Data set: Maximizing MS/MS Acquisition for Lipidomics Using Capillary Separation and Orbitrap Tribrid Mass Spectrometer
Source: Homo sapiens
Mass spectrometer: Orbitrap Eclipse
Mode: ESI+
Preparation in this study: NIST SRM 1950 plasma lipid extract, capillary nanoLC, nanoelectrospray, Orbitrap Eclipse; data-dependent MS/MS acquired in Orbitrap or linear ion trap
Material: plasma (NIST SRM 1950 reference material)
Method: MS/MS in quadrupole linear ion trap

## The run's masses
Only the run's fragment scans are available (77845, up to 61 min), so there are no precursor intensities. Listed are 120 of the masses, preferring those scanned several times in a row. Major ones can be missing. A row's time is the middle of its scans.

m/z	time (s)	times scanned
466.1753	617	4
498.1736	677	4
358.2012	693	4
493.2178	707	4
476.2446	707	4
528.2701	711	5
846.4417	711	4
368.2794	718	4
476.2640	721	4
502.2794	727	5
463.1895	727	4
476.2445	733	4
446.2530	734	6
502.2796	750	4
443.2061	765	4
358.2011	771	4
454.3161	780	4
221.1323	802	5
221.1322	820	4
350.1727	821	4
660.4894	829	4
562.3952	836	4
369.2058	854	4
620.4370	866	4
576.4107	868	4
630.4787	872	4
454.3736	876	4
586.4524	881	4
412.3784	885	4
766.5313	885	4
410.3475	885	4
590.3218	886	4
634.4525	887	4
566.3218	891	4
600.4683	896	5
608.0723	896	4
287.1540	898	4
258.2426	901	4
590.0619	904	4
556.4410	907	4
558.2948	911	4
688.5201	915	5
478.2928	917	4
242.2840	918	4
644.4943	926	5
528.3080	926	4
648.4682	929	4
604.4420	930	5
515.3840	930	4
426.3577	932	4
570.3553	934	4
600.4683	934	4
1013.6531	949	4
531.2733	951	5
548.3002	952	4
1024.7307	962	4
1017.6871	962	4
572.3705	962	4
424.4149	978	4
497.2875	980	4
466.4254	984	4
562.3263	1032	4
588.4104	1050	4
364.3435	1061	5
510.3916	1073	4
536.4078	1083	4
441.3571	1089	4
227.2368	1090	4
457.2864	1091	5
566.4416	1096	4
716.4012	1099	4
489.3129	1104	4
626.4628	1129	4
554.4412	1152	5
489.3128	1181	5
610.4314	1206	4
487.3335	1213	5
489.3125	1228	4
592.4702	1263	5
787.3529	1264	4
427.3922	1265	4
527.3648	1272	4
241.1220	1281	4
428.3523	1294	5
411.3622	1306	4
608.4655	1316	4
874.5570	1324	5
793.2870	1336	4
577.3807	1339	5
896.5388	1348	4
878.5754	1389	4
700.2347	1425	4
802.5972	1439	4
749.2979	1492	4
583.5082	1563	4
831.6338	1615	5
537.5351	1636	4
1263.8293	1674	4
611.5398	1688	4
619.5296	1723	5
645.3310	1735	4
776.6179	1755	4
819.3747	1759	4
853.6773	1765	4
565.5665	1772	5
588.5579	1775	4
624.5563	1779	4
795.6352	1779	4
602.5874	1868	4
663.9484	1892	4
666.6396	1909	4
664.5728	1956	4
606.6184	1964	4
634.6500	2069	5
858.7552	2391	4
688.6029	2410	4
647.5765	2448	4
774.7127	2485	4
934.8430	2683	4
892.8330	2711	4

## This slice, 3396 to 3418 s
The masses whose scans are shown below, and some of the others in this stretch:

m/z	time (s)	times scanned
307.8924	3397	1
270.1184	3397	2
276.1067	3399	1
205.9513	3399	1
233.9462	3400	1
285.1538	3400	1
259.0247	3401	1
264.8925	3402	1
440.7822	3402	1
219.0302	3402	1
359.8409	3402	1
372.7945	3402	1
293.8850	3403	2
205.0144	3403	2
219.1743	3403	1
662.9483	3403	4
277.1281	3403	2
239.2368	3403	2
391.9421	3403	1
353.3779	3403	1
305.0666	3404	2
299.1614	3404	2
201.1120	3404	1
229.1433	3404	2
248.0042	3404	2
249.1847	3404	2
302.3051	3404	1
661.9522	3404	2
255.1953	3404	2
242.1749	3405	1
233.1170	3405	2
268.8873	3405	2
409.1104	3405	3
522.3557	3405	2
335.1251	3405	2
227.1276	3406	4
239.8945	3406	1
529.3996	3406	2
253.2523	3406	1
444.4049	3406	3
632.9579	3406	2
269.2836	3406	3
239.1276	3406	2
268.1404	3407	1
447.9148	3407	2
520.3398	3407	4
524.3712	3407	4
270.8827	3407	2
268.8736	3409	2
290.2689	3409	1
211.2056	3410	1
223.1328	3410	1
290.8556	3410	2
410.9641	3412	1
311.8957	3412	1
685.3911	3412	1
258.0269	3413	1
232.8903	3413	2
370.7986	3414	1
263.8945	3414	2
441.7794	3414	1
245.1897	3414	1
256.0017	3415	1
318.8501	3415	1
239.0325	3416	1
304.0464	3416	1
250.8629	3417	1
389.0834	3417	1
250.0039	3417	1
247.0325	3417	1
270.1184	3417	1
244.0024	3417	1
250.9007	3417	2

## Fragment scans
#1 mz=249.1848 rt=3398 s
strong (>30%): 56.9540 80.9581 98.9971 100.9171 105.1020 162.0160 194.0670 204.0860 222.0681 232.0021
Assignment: Ion formula probably C16H25O2+. Much of the strong signal is not assigned to this ion.

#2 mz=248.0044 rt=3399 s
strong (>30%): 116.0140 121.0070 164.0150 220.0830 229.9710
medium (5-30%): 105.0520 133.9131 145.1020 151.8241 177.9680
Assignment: Not annotated.

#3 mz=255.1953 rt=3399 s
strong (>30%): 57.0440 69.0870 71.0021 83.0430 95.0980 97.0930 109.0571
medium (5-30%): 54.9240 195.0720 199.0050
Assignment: No confident match or formula.

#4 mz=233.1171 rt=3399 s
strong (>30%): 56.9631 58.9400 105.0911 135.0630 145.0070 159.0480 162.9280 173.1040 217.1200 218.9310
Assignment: Ion formula probably C14H17O3+. Another ion of the same compound would help confirm this. Much of the strong signal is not assigned to this ion.

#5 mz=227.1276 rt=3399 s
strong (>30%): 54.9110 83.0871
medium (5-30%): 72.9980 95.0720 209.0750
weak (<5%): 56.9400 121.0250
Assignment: Ion formula C12H19O4+; adduct and structure open. This scan alone may not settle the call. Much of the strong signal is not assigned to this ion.

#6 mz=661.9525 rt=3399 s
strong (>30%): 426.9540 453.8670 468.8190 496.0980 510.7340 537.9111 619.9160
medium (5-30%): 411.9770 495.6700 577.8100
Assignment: Likely inorganic or metal-containing ion.

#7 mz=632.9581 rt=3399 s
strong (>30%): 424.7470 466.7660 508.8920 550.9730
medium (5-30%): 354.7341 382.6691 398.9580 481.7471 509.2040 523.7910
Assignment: Likely inorganic or metal-containing ion.

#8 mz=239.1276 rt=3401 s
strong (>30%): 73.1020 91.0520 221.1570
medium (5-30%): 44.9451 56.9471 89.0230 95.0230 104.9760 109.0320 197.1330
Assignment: Ion formula probably C13H19O4+. This scan alone may not settle the call.

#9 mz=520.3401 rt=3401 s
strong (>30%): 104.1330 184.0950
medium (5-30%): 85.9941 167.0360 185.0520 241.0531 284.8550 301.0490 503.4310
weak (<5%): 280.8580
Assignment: Ion formula C26H51NO7P+; adduct and structure open. This scan alone may not settle the call.

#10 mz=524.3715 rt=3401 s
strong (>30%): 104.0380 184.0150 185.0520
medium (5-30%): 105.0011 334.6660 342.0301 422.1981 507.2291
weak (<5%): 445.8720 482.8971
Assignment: Ion formula probably C26H55NO7P+. Likely class: Glycerophospholipids.
Peaks:
- 184.0150: C7H7NO3P+

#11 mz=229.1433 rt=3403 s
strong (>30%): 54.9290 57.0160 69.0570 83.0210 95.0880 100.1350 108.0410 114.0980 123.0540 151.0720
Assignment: Ion formula probably C12H21O4+. Another ion of the same compound would help confirm this.

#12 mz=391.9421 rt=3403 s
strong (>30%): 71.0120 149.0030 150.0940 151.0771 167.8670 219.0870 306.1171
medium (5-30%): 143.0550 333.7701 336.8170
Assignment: No confident match or formula.

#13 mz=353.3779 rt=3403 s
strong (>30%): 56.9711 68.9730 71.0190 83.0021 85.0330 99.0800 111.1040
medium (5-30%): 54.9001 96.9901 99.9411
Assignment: No confident match or formula.

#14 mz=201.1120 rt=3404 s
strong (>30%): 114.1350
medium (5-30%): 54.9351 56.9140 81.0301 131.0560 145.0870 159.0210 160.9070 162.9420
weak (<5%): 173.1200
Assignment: Ion formula probably C10H17O4+. Another ion of the same compound would help confirm this. Much of the strong signal is not assigned to this ion.

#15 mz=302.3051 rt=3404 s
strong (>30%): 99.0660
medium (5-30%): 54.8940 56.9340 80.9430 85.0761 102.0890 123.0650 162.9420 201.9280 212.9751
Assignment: Ion formula probably C18H40NO2+. Much of the strong signal is not assigned to this ion.

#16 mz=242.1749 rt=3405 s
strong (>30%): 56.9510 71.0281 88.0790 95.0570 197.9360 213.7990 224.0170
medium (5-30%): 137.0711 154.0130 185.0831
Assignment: No annotation.

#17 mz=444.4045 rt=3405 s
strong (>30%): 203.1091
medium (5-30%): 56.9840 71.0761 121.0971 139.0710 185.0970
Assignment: Ion formula C26H54NO4+; adduct and structure open. This scan alone may not settle the call. Much of the strong signal is not assigned to this ion.

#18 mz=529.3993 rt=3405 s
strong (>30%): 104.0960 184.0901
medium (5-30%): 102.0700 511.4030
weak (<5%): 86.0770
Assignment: Ion formula probably C32H53N2O4+. This scan alone may not settle the call.

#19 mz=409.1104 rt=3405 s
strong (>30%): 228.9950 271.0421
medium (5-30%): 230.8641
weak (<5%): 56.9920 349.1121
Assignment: Ion formula probably C17H22NaO10+.
Peaks:
- 349.1121: C14H21O10+ (loss of C3HNa)
- 271.0421: C9H12NaO8+
- 228.9950: C6H6NaO8+

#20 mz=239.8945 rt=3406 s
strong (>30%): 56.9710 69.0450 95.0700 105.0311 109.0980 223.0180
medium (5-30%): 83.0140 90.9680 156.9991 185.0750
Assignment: No annotation.

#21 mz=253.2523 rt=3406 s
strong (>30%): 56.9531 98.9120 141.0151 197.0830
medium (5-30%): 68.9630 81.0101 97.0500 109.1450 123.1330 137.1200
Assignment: Unassigned.

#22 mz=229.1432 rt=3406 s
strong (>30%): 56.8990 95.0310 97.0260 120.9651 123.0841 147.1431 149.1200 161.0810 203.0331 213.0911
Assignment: Ion formula probably C12H21O4+. Much of the strong signal is not assigned to this ion.

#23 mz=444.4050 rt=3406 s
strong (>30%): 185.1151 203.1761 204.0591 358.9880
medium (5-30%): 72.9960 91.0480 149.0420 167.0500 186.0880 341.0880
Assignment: Ion formula probably C26H54NO4+. Much of the strong signal is not assigned to this ion.

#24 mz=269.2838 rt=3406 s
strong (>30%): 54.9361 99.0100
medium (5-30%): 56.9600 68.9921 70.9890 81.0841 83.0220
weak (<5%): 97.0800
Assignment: Ion formula probably C18H37O+. This scan alone may not settle the call. Much of the strong signal is not assigned to this ion.

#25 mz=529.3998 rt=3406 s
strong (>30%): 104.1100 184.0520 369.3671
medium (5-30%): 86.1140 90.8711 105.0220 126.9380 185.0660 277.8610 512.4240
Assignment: Ion formula probably C32H53N2O4+. This scan alone may not settle the call.

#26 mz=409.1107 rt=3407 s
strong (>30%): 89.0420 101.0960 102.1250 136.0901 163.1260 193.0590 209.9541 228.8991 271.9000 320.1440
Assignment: Ion formula probably C17H22NaO10+. This scan alone may not settle the call. Much of the strong signal is not assigned to this ion.

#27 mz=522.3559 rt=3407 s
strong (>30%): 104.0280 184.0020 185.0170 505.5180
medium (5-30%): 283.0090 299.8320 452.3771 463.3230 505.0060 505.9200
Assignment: Ion formula probably C26H53NO7P+. Much of the strong signal is not assigned to this ion.

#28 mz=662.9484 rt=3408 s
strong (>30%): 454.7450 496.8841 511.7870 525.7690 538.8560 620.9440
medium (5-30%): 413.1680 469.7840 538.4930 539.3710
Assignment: Likely inorganic or metal-containing ion.

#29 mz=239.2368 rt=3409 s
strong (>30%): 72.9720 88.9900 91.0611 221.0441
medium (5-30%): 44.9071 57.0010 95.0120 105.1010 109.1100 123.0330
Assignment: No confident match or formula.

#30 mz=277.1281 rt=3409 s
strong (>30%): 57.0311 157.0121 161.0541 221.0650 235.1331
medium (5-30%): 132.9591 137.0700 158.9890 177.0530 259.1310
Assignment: Mass differences fit C4H8 to 221.0650.

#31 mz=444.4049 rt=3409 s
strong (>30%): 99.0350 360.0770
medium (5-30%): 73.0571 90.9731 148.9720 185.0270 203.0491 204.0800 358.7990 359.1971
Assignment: Ion formula probably C26H54NO4+. Much of the strong signal is not assigned to this ion.

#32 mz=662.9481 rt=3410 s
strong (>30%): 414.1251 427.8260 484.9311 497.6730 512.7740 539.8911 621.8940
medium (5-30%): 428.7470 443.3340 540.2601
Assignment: Likely inorganic or metal-containing ion.

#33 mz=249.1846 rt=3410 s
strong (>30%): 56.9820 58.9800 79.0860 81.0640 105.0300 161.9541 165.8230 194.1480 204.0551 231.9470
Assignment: Unknown.

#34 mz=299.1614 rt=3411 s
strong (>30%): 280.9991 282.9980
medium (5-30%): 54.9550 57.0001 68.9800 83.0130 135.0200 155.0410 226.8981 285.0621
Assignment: Ion formula probably C17H24NaO3+. Another ion of the same compound would help confirm this.

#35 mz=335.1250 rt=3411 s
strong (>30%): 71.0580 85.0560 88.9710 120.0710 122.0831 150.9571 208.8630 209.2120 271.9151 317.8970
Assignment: Ion formula probably C19H20NaO4+. Another ion of the same compound would help confirm this. Much of the strong signal is not assigned to this ion.

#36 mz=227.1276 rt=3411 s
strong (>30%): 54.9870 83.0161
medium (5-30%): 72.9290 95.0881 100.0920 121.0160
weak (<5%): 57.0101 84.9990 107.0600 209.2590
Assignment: Ion formula C12H19O4+; adduct and structure open. This scan alone may not settle the call. Much of the strong signal is not assigned to this ion.

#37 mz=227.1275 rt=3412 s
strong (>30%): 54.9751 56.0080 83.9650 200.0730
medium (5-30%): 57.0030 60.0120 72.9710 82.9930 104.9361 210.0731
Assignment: Ion formula probably C12H19O4+. This scan alone may not settle the call. Much of the strong signal is not assigned to this ion.

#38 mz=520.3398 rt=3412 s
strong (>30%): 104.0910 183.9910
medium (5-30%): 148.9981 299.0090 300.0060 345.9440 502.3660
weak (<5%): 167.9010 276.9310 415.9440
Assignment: A weak lead: LPC 18:2, C26H51NO7P, [M]+.
Peaks:
- 183.9910: C7H5O4P+•

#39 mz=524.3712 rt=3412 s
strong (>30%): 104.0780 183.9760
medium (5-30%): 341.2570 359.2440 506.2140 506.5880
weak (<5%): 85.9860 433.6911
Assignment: Ion formula probably C26H55NO7P+. Likely class: Glycerophospholipids.
Peaks:
- 85.9860: C2NO3+

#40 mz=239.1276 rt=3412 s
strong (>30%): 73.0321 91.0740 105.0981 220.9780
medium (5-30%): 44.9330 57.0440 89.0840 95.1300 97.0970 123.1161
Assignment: Not annotated.

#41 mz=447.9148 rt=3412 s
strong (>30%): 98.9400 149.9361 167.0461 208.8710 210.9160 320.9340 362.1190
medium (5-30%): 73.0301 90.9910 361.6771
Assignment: No confident match or formula.

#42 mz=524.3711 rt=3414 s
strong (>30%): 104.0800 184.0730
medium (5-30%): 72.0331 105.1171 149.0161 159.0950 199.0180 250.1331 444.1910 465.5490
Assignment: Ion formula C26H55NO7P+; adduct and structure open. Much of the strong signal is not assigned to this ion.

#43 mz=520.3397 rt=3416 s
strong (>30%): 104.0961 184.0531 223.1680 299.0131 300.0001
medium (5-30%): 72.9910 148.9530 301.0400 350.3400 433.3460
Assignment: Ion formula probably C26H51NO7P+. This scan alone may not settle the call. Much of the strong signal is not assigned to this ion.

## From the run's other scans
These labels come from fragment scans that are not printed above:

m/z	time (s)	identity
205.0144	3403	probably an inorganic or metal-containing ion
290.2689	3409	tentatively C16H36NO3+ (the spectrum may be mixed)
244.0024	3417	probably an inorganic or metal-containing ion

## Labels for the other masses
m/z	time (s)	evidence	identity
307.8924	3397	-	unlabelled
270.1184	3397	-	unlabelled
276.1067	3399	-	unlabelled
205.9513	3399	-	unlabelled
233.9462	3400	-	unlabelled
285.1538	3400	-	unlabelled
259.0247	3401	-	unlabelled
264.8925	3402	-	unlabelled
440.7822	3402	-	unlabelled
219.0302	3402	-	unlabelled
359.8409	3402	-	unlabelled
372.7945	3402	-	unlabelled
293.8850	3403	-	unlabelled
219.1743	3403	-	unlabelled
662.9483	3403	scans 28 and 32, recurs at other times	probably an inorganic or metal-containing ion (perhaps background, or a peak's tail)
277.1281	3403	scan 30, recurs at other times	unlabelled (perhaps background, or a peak's tail)
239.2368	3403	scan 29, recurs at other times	unlabelled (perhaps background, or a peak's tail)
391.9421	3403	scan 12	unlabelled
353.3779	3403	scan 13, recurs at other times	unlabelled (perhaps background, or a peak's tail)
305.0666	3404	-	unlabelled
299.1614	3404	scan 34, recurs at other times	tentatively C17H24NaO3+ (perhaps background, or a peak's tail)
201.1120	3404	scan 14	tentatively C10H17O4+ (the spectrum may be mixed)
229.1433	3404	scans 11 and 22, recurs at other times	tentatively C12H21O4+ (perhaps background, or a peak's tail)
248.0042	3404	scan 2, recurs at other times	unlabelled (perhaps background, or a peak's tail)
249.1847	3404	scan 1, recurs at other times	tentatively C16H25O2+ (the spectrum may be mixed) (perhaps background, or a peak's tail)
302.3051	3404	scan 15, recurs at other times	tentatively C18H40NO2+ (the spectrum may be mixed) (perhaps background, or a peak's tail)
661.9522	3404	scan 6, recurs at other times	probably an inorganic or metal-containing ion (perhaps background, or a peak's tail)
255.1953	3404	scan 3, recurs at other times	unlabelled (perhaps background, or a peak's tail)
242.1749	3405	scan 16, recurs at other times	unlabelled (perhaps background, or a peak's tail)
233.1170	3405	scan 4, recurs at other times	tentatively C14H17O3+ (the spectrum may be mixed) (perhaps background, or a peak's tail)
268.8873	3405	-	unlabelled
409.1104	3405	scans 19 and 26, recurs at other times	tentatively C17H22NaO10+ (perhaps background, or a peak's tail)
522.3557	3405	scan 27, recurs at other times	tentatively C26H53NO7P+ (the spectrum may be mixed) (perhaps background, or a peak's tail)
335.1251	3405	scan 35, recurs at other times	tentatively C19H20NaO4+ (the spectrum may be mixed) (perhaps background, or a peak's tail)
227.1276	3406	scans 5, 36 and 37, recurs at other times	probably C12H19O4+ (the spectrum may be mixed) (perhaps background, or a peak's tail)
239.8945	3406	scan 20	unlabelled
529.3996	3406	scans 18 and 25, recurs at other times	tentatively C32H53N2O4+ (perhaps background, or a peak's tail)
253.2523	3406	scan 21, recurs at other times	unlabelled (perhaps background, or a peak's tail)
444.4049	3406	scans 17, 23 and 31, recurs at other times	probably C26H54NO4+ (the spectrum may be mixed) (perhaps background, or a peak's tail)
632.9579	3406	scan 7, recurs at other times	probably an inorganic or metal-containing ion (perhaps background, or a peak's tail)
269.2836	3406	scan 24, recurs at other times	tentatively C18H37O+ (the spectrum may be mixed) (perhaps background, or a peak's tail)
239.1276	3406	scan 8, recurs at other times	tentatively C13H19O4+ (perhaps background, or a peak's tail)
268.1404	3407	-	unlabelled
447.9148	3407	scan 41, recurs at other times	unlabelled (perhaps background, or a peak's tail)
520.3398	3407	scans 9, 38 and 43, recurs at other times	tentatively LPC 18:2, C26H51NO7P [M]+ (perhaps background, or a peak's tail)
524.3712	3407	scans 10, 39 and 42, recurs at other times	tentatively C26H55NO7P+ (perhaps background, or a peak's tail)
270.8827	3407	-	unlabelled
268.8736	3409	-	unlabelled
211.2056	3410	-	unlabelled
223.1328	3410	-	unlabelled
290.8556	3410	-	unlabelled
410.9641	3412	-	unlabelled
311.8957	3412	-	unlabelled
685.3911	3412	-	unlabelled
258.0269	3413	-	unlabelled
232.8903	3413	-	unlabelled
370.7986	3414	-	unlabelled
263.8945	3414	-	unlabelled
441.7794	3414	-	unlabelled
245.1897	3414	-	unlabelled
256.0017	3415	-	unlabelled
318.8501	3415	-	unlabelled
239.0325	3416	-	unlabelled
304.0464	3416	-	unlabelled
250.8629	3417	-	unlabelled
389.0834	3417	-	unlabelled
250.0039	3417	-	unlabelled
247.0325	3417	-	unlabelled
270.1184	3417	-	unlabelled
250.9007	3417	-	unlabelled